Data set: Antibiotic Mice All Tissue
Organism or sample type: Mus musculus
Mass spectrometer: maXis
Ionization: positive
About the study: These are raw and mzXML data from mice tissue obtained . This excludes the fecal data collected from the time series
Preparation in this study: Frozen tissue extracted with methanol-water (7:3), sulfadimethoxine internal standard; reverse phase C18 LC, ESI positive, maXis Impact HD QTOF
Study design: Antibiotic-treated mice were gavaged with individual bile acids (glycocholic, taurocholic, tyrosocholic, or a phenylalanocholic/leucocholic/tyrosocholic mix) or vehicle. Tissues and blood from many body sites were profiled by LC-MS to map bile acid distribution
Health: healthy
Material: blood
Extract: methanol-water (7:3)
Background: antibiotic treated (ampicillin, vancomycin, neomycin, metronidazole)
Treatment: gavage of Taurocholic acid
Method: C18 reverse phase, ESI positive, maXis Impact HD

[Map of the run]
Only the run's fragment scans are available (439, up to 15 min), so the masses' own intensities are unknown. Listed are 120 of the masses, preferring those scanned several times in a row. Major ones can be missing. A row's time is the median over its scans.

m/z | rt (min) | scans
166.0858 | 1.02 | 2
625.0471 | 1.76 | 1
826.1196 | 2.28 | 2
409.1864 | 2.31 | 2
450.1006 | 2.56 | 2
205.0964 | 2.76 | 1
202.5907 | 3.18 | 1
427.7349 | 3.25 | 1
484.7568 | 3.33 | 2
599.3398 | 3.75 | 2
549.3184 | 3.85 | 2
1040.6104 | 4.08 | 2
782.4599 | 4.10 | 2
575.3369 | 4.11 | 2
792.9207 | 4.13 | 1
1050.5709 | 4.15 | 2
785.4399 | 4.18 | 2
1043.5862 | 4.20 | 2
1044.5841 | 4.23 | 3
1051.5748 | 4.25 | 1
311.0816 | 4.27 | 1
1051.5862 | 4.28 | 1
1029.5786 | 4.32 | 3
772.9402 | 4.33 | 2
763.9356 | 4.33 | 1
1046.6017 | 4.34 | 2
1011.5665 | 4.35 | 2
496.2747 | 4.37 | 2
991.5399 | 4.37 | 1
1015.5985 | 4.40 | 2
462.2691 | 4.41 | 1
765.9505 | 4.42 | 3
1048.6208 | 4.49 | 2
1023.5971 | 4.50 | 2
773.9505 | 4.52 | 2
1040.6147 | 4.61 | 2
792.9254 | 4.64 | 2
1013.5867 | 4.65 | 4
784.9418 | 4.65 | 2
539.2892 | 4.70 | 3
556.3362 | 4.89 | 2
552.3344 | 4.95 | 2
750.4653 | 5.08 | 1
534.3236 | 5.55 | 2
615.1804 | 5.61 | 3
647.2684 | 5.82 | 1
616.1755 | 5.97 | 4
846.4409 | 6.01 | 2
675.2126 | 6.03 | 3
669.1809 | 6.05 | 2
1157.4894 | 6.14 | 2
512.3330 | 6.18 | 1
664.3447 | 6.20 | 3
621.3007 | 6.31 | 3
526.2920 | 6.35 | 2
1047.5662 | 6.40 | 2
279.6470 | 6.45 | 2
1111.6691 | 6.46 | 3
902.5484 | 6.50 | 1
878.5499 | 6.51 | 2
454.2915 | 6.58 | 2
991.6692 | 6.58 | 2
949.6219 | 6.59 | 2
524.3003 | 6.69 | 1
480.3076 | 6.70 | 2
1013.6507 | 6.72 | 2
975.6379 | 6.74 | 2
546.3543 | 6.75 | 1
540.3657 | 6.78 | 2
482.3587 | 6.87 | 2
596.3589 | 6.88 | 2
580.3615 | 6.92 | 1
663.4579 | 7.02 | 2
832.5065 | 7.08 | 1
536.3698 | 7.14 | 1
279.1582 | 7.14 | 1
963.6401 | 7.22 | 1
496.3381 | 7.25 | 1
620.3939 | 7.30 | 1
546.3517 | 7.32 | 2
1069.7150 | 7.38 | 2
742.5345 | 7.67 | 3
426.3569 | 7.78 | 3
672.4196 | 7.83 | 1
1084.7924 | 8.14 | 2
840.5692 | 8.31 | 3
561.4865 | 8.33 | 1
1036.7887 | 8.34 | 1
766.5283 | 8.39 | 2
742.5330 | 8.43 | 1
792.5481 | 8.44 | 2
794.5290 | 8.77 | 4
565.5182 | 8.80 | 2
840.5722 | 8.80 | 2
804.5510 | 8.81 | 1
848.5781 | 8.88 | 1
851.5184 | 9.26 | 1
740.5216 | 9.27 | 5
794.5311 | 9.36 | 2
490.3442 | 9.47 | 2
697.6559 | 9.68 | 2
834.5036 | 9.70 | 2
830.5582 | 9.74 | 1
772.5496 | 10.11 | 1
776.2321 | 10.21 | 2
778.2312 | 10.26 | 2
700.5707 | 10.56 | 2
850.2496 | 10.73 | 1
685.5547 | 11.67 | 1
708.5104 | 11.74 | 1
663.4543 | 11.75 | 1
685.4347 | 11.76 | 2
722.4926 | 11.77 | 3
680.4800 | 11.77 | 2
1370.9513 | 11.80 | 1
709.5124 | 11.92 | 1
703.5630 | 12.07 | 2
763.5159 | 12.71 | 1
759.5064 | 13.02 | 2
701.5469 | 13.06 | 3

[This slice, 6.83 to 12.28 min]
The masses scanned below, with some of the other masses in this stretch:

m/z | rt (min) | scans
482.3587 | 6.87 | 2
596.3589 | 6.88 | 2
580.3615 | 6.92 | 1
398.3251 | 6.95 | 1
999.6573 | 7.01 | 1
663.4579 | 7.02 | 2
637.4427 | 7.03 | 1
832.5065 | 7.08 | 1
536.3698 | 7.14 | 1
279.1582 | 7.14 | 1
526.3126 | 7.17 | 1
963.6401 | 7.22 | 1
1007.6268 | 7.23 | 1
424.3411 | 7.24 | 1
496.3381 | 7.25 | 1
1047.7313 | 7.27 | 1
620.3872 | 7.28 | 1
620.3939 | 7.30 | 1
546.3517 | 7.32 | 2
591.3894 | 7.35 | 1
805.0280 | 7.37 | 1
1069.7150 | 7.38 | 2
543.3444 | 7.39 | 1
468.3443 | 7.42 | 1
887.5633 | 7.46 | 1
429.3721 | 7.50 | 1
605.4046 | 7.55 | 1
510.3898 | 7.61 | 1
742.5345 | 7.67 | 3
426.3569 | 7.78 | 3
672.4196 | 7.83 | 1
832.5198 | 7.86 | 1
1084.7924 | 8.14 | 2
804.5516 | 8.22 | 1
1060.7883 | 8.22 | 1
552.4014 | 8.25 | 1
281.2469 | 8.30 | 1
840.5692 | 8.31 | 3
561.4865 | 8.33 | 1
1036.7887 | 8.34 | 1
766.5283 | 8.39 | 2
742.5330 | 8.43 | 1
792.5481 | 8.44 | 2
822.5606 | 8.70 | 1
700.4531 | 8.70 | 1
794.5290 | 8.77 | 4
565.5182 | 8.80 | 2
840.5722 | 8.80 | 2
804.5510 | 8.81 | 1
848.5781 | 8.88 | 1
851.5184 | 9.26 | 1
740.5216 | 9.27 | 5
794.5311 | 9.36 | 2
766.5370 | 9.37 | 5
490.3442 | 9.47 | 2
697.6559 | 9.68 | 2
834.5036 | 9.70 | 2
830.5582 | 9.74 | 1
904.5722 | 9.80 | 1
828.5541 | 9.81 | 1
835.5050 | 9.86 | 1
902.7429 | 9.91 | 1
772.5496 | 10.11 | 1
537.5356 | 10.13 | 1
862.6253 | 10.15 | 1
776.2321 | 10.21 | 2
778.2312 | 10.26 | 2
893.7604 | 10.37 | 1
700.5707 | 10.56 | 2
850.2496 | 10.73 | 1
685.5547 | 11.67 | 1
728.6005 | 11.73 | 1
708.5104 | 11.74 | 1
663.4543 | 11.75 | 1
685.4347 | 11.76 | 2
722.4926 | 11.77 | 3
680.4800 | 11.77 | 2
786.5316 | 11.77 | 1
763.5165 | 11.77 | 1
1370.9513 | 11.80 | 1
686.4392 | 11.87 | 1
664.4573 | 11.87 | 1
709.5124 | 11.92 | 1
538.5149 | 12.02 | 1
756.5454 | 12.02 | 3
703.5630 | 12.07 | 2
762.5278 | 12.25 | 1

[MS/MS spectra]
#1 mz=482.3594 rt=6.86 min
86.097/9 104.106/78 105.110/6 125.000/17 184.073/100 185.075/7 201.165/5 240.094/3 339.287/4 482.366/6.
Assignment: Likely the lipid LPC O-16:0 (C24H52NO6P, [M+H]+).
Fragment ions: 339.287 C21H39O3+ | 201.165 C15H21+ | 125.000 C2H6O4P+ | 104.106 C5H14NO+ | 86.097 C5H12N+

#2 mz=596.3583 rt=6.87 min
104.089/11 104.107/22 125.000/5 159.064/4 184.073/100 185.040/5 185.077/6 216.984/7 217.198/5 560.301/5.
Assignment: C28H55NO10P+; most likely C28H54NO10P as [M+H]+. No structure assigned.
Ranked candidates for C28H54NO10P [M+H]+: 0.16 CCCCCC(O)C=CC1C(O)CC(O)C1CCCCCCC(=O)OC(CO)COP(=O)([O-])OCC[N+](C)(C)C (in silico) | 0.84 something else
Fragment ions: 125.000 C2H6O4P+ | 104.107 C5H14NO+

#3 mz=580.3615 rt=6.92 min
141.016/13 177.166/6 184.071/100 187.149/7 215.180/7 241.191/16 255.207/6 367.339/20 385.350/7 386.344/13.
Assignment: Best ion formula, uncertain: C28H55NO9P+.
Fragment ions: 386.344 C26H44NO+ | 385.350 C27H45O+ | 367.339 C27H43+ | 215.180 C16H23+ | 187.149 C14H19+

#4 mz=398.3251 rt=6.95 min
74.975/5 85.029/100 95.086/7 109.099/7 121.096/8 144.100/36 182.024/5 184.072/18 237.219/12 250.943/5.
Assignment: Composition C23H44NO4+; not identified further.
Fragment ions: 237.219 C16H29O+ (C7H15NO3 lost) | 95.086 C7H11+ | 85.029 C4H5O2+

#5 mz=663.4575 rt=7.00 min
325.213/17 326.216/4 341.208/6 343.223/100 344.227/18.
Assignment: Putatively 5-(1,2,4a,5-tetramethyl-7-oxo-3,4,8,8a-tetrahydro-2H-naphthalen-1-yl)-3-methylpentanoic acid (C20H32O3, [2M+Na]+): CC1=CC(=O)CC2C1(C)CCC(C)C2(C)CCC(C)CC(=O)O No standard was run, so an isomer is possible.

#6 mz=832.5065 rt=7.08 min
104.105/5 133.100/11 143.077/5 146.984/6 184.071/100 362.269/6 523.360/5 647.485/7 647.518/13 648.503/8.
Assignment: Best ion formula, uncertain: C46H75NO10P+.
Fragment ions: 647.518 C40H72O4P+ (C6H3NO6 lost) | 523.360 C30H51O7+ | 362.269 C22H36NO3+ | 146.984 C4H4O4P+ | 133.100 C10H13+

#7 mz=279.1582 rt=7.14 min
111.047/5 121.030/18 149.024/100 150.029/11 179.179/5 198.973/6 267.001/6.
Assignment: C16H23O4+; most likely C16H22O4 as [M+H]+. No structure assigned. This scan alone may not settle the call.
Ranked candidates for C16H22O4 [M+H]+: 0.29 Dibutyl phthalate, CCCCOC(=O)c1ccccc1C(=O)OCCCC | 0.08 Diisobutyl phthalate, CC(C)COC(=O)c1ccccc1C(=O)OCC(C)C | 0.63 something else
Fragment ions: 179.179 C13H23+ (C3O4 lost) | 149.024 C8H5O3+ (C8H18O lost)

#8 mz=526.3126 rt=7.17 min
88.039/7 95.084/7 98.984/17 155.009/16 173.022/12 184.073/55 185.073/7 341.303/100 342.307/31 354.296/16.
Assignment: Tentatively the lipid LPS 18:0 (C24H48NO9P, [M+H]+).
Fragment ions: 341.303 C21H41O3+ (C3H8NO6P lost) | 155.009 C3H8O5P+ | 98.984 H4O4P+ | 88.039 C3H6NO2+

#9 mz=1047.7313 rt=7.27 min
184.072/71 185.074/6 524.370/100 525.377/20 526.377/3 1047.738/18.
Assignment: Best ion formula, uncertain: C52H109N2O14P2+. Much of the strong signal is not assigned to this ion.

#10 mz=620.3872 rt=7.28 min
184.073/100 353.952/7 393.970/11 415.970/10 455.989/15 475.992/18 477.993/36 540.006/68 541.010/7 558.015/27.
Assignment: Best ion formula, uncertain: C31H59NO9P+.

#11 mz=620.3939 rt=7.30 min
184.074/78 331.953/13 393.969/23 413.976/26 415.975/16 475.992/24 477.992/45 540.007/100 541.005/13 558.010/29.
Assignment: Best ion formula, uncertain: C31H59NO9P+. Much of the strong signal is not assigned to this ion.

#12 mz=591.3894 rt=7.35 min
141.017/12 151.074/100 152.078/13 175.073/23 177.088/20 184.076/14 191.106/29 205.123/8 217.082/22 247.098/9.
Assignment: Best ion formula, uncertain: C34H55O8+. This scan alone may not settle the call.
Fragment ions: 247.098 C14H15O4+ | 205.123 C13H17O2+ | 191.106 C12H15O2+ | 151.074 C9H11O2+ | 141.017 C6H5O4+

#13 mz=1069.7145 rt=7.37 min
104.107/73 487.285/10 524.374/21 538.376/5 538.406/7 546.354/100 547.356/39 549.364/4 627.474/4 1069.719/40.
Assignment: Composition C52H108N2NaO14P2+; not identified further. Much of the strong signal is not assigned to this ion.

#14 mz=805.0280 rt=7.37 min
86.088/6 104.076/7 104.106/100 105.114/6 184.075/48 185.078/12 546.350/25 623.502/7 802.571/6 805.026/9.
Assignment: By mass alone: 105.114 C3H13N4+, 104.106 C5H14NO+. Often a marker: 104.106 (choline); isomers are possible.

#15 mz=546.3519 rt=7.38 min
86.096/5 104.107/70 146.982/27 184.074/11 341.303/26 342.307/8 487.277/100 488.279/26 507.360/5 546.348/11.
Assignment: Tentative: LPC 18:0 (C26H54NO7P, [M+Na]+). Branching and the place of the chain on the backbone are not determined.
Fragment ions: 546.348 C26H54NNaO7P+ (precursor) | 487.277 C23H45NaO7P+ (C3H9N lost) | 341.303 C21H41O3+ | 146.982 C2H5NaO4P+ | 104.107 C5H14NO+ | 86.096 C5H12N+

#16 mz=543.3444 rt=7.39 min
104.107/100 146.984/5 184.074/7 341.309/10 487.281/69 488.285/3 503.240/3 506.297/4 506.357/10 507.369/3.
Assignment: Best ion formula, uncertain: C24H52N2O9P+. This ion alone may not settle the call.
Fragment ions: 487.281 C20H44N2O9P+ (C4H8 lost) | 146.984 C4H4O4P+ | 104.107 C5H14NO+

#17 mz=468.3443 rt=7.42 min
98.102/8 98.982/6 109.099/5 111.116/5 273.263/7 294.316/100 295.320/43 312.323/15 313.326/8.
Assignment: Tentatively the lipid LPE O-18:0 (C23H50NO6P, [M+H]+). This scan alone may not settle the call.
Fragment ions: 312.323 C20H42NO+ (C3H9O5P lost) | 294.316 C20H40N+ | 111.116 C8H15+

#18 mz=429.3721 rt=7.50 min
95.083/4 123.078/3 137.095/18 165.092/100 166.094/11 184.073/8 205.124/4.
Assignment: Best ion formula, uncertain: C29H49O2+. This spectrum alone may not be enough to confirm it.
Ranked candidates for C29H48O2 [M+H]+: 0.19 Cc1c(C)c2c(c(C)c1O)C=CC(C)(CCCC(C)CCCC(C)CCCC(C)C)O2 | 0.81 something else
Fragment ions: 165.092 C10H13O2+ | 137.095 C9H13O+

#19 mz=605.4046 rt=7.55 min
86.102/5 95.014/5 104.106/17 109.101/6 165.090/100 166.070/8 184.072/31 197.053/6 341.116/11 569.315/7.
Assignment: By mass alone: 104.106 C5H14NO+, 95.014 C5H3O2+. Often a marker: 104.106 (choline); isomers are possible.

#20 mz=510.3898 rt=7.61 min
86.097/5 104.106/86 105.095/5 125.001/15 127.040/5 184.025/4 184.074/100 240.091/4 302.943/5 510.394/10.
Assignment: Likely the lipid LPC O-18:0 (C26H56NO6P, [M+H]+).
Fragment ions: 510.394 C26H57NO6P+ (precursor) | 127.040 C6H7O3+ | 125.001 C2H6O4P+ | 104.106 C5H14NO+ | 86.097 C5H12N+

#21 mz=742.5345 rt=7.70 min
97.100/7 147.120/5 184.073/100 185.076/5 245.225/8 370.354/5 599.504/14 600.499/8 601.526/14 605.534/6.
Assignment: Composition C41H77NO8P+; not identified further. Likely class: Glycerophospholipids.
Fragment ions: 600.499 C38H66NO4+ | 599.504 C39H67O4+ | 245.225 C18H29+ | 97.100 C7H13+

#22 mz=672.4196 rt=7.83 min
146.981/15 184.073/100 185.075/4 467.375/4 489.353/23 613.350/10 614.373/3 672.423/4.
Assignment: Best ion formula, uncertain: C33H64NNaO9P+.
Fragment ions: 672.423 C33H64NNaO9P+ (precursor) | 613.350 C30H55NaO9P+ (C3H9N lost) | 146.981 C2H5NaO4P+

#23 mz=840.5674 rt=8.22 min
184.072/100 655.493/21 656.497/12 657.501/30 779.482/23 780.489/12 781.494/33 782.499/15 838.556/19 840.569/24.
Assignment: Best ion formula, uncertain: C44H84NNaO10P+. This ion alone may not settle the call.
Fragment ions: 840.569 C44H84NNaO10P+ (precursor) | 781.494 C41H75NaO10P+ (C3H9N lost)

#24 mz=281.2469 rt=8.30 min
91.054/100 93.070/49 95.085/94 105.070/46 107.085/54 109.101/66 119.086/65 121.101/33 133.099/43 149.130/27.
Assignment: Tentatively the lipid FA 18:2 (C18H32O2, [M+H]+).
Fragment ions: 121.101 C9H13+ (C9H20O2 lost) | 119.086 C9H11+ | 109.101 C8H13+ (C10H20O2 lost) | 107.085 C8H11+ (C10H22O2 lost) | 105.070 C8H9+ | 95.085 C7H11+ (C11H22O2 lost) | 93.070 C7H9+ (C11H24O2 lost) | 91.054 C7H7+

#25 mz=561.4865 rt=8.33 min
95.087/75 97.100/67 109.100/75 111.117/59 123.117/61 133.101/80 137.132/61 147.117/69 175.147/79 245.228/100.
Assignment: Appears at about the same time as scan 24, and together they fit one molecule, C18H32O2, as [M+H]+ there and [2M+H]+ here. The ion is then C36H65O4+.
Fragment ions: 245.228 C18H29+ | 175.147 C13H19+ | 147.117 C11H15+ | 137.132 C10H17+ | 133.101 C10H13+ | 123.117 C9H15+ | 111.117 C8H15+ | 109.100 C8H13+ | 97.100 C7H13+ | 95.087 C7H11+

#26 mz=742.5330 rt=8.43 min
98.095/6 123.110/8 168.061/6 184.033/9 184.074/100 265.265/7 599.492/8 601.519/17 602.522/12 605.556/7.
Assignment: Composition C41H77NO8P+; not identified further.
Fragment ions: 602.522 C35H73NO4P+ (C6H4O4 lost) | 601.519 C39H69O4+ (C2H8NO4P lost) | 98.095 C6H12N+

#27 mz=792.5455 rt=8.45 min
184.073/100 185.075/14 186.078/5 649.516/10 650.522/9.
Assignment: Best ion formula, uncertain: C45H79NO8P+.
Fragment ions: 650.522 C39H73NO4P+ (C6H6O4 lost)

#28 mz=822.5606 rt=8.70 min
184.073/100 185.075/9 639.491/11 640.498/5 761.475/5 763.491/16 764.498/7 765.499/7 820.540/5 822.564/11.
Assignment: Tentatively the lipid PC 38:6;O (C46H80NO9P, [M+H]+).
Fragment ions: 822.564 C46H81NO9P+ (precursor) | 765.499 C43H74O9P+ (C3H7N lost) | 763.491 C43H72O9P+ (C3H9N lost)

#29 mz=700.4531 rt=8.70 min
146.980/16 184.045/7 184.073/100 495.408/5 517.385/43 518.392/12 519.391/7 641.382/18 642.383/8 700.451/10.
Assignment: Composition C35H68NNaO9P+; not identified further.
Fragment ions: 700.451 C35H68NNaO9P+ (precursor) | 641.382 C32H59NaO9P+ (C3H9N lost) | 146.980 C2H5NaO4P+

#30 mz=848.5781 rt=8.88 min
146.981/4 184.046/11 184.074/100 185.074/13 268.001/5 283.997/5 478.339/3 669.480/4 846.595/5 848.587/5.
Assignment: Best ion formula, uncertain: C48H83NO9P+.
Fragment ions: 848.587 C48H83NO9P+ (precursor) | 283.997 C10H7NO7P+ | 268.001 C10H7NO6P+

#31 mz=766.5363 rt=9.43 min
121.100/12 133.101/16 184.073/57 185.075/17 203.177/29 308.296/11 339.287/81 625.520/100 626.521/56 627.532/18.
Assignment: Composition C43H77NO8P+; not identified further. Likely class: Glycerophospholipids.
Fragment ions: 627.532 C41H71O4+ (C2H6NO4P lost) | 626.521 C37H73NO4P+ (C6H4O4 lost) | 625.520 C41H69O4+ (C2H8NO4P lost) | 339.287 C21H39O3+ | 308.296 C20H38NO+ | 203.177 C15H23+ | 133.101 C10H13+ | 121.100 C9H13+

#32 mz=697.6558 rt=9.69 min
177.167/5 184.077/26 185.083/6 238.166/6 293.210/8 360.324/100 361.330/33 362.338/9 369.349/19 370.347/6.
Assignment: Composition C44H86N2NaO2+; not identified further. This ion alone may not settle the call.
Fragment ions: 362.338 C22H45NNaO+

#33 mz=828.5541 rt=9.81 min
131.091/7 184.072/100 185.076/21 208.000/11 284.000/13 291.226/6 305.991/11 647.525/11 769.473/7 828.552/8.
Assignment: C48H79NO8P+; most likely C48H78NO8P as [M+H]+. No structure assigned.
Fragment ions: 828.552 C48H79NO8P+ (precursor) | 769.473 C45H70O8P+ (C3H9N lost) | 208.000 C5H7NO6P+

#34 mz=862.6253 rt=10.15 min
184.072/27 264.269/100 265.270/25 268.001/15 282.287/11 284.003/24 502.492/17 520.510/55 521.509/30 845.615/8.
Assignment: [M+H]+ of C46H87NO13. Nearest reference: Hex2Cer 18:1;O2/16:0; the fit is partial.
Fragment ions: 520.510 C34H66NO2+ | 264.269 C18H34N+

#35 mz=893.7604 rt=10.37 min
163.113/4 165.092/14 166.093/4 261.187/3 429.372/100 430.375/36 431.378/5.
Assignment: Composition C58H101O6+; not identified further.
Fragment ions: 429.372 C29H49O2+ | 165.092 C10H13O2+

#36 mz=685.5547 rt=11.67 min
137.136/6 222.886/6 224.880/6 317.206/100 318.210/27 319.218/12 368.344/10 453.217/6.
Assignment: C45H74NaO3+; most likely C45H74O3 as [M+Na]+. No structure assigned.
Fragment ions: 317.206 C18H30NaO3+

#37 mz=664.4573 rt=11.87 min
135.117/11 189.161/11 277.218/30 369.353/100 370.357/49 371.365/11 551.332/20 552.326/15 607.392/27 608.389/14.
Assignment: Best ion formula, uncertain: C34H66NO11+. This spectrum alone may not be enough to confirm it.

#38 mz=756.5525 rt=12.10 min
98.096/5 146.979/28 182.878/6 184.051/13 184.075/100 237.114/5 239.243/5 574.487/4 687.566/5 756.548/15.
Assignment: C42H79NO8P+; most likely C42H78NO8P as [M+H]+. No structure assigned.
Fragment ions: 756.548 C42H79NO8P+ (precursor) | 98.096 C6H12N+

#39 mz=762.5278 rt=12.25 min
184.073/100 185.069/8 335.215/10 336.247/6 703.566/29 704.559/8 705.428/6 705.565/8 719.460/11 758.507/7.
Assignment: C40H77NO10P+; most likely C40H76NO10P as [M+H]+. No structure assigned.

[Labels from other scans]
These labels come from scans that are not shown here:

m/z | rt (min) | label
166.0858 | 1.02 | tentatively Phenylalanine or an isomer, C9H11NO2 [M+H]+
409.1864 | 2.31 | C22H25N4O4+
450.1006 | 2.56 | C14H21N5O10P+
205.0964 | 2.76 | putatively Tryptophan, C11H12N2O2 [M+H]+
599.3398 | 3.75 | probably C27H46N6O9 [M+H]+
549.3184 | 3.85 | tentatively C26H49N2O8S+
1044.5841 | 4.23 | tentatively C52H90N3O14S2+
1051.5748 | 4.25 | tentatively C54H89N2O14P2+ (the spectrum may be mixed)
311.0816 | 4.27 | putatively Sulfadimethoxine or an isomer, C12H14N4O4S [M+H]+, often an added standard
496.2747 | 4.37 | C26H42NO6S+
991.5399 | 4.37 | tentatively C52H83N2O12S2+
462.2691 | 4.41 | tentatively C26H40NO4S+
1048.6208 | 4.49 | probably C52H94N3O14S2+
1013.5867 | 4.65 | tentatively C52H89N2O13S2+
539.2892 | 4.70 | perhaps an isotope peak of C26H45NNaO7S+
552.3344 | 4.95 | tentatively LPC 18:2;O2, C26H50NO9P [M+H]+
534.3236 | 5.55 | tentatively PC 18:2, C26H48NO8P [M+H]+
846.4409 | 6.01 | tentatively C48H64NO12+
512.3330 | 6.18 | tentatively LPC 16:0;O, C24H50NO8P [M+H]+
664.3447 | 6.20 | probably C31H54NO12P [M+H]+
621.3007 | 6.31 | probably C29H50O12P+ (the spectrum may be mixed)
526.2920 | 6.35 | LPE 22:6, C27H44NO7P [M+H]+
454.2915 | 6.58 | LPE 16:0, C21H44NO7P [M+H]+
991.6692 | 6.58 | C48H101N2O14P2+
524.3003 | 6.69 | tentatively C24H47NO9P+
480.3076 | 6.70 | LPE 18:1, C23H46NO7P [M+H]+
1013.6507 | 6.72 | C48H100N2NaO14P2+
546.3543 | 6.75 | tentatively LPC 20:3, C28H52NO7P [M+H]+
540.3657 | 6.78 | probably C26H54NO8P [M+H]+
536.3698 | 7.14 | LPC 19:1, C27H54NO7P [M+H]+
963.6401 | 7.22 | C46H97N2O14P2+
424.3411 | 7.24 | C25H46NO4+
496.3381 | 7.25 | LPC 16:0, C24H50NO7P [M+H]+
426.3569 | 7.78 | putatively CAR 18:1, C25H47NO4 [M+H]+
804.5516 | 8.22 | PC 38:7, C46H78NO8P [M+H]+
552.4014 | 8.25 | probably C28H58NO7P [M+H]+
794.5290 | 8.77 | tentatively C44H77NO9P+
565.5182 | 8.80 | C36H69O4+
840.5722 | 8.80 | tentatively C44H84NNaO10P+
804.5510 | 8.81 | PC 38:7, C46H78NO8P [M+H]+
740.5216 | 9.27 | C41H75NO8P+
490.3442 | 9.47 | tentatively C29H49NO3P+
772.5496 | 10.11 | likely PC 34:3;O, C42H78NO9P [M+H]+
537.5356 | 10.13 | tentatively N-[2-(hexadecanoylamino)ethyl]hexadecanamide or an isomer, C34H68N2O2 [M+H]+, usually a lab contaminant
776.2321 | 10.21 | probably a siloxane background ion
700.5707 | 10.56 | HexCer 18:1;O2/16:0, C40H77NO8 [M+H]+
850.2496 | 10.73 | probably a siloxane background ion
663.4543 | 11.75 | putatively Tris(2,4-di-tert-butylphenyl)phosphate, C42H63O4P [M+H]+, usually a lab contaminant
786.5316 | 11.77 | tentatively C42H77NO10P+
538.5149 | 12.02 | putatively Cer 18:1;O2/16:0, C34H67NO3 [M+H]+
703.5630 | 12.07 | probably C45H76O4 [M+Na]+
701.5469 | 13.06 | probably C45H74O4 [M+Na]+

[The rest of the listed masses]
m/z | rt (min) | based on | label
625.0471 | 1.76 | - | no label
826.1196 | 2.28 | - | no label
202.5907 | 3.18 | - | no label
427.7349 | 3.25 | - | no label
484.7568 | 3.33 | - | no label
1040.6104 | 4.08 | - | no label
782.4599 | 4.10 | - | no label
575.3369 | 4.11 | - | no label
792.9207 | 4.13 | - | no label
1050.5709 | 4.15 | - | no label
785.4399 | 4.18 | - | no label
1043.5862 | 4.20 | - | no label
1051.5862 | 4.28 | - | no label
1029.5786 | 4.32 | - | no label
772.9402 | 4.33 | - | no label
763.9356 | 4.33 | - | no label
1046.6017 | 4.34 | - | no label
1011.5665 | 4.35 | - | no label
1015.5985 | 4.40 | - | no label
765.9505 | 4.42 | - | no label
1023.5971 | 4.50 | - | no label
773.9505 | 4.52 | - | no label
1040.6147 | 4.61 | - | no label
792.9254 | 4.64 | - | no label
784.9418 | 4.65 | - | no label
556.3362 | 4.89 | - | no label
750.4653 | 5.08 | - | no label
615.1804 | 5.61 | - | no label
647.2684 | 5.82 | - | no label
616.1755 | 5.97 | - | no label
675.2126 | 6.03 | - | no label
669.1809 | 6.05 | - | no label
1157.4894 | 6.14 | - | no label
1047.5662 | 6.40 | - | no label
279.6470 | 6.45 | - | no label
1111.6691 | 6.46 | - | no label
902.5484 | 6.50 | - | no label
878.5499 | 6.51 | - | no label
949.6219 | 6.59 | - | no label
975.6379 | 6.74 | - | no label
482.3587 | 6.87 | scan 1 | likely LPC O-16:0, C24H52NO6P [M+H]+
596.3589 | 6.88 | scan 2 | probably C28H54NO10P [M+H]+
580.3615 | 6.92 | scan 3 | tentatively C28H55NO9P+
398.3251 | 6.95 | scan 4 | C23H44NO4+
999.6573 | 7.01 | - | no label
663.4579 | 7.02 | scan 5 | putatively 5-(1,2,4a,5-tetramethyl-7-oxo-3,4,8,8a-tetrahydro-2H-naphthalen-1-yl)-3-methylpentanoic acid, C20H32O3 [2M+Na]+
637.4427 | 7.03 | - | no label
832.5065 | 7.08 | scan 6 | tentatively C46H75NO10P+
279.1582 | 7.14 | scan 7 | probably C16H22O4 [M+H]+
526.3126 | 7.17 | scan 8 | tentatively LPS 18:0, C24H48NO9P [M+H]+
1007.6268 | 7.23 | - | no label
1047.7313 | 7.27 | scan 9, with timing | probably [2M+H]+ of the molecule that gives 546.3517 (tentatively LPC 18:0 or an isomer)
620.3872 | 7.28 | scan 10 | tentatively C31H59NO9P+
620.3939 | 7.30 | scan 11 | tentatively C31H59NO9P+ (the spectrum may be mixed)
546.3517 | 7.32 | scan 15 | tentatively LPC 18:0 or an isomer, C26H54NO7P [M+Na]+
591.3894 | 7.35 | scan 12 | tentatively C34H55O8+
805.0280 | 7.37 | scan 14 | no label
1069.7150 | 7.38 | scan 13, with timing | probably [2M+Na]+ of the molecule that gives 546.3517 (tentatively LPC 18:0 or an isomer)
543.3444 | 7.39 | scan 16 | tentatively C24H52N2O9P+
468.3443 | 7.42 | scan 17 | tentatively LPE O-18:0, C23H50NO6P [M+H]+
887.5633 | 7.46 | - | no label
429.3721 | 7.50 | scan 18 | tentatively C29H49O2+
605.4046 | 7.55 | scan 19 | no label
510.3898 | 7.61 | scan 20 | likely LPC O-18:0, C26H56NO6P [M+H]+
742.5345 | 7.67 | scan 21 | C41H77NO8P+
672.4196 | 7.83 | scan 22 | tentatively C33H64NNaO9P+
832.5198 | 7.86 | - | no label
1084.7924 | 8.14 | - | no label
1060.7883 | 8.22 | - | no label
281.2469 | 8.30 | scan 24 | tentatively FA 18:2, C18H32O2 [M+H]+
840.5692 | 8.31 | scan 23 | tentatively C44H84NNaO10P+
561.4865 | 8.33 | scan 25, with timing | probably [2M+H]+ of the molecule that gives 281.2469 (tentatively FA 18:2)
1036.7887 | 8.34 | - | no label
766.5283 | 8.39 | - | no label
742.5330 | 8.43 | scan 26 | C41H77NO8P+
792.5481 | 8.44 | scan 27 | tentatively C45H79NO8P+
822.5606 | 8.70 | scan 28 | tentatively PC 38:6;O, C46H80NO9P [M+H]+
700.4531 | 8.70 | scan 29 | C35H68NNaO9P+
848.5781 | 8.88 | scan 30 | tentatively C48H83NO9P+
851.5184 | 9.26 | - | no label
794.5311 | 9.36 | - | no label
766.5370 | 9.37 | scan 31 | C43H77NO8P+
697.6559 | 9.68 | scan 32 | probably C44H86N2NaO2+
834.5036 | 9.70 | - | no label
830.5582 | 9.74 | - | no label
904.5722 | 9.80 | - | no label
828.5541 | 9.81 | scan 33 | probably C48H78NO8P [M+H]+
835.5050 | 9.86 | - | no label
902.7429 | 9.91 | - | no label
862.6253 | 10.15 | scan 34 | tentatively Hex2Cer 18:1;O2/16:0 or an isomer, C46H87NO13 [M+H]+
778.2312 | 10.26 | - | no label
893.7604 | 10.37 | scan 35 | C58H101O6+
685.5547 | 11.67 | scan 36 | probably C45H74O3 [M+Na]+
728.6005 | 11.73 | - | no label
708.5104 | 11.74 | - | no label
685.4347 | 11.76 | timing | probably [M+Na]+ of the molecule that gives 663.4543 (putatively Tris(2,4-di-tert-butylphenyl)phosphate), usually a lab contaminant
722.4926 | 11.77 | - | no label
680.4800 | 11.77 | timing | probably [M+NH4]+ of the molecule that gives 663.4543 (putatively Tris(2,4-di-tert-butylphenyl)phosphate), usually a lab contaminant
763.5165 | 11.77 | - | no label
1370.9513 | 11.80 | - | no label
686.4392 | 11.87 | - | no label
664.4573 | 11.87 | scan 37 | tentatively C34H66NO11+
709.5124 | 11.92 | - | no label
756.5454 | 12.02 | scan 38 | probably C42H78NO8P [M+H]+
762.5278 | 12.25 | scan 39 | probably C40H76NO10P [M+H]+
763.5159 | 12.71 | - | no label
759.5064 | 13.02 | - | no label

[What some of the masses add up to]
- At 7.32 min, 3 masses probably come from one molecule, tentatively LPC 18:0 or an isomer (C26H54NO7P): 546.3517 [M+Na]+, 1047.7313 [2M+H]+ and 1069.7150 [2M+Na]+.
- At 8.30 min, 2 masses probably come from one molecule, tentatively FA 18:2 (C18H32O2): 281.2469 [M+H]+ and 561.4865 [2M+H]+.
- At 11.75 min, 3 masses probably come from one molecule, putatively Tris(2,4-di-tert-butylphenyl)phosphate (C42H63O4P), usually a lab contaminant: 663.4543 [M+H]+, 685.4347 [M+Na]+ and 680.4800 [M+NH4]+.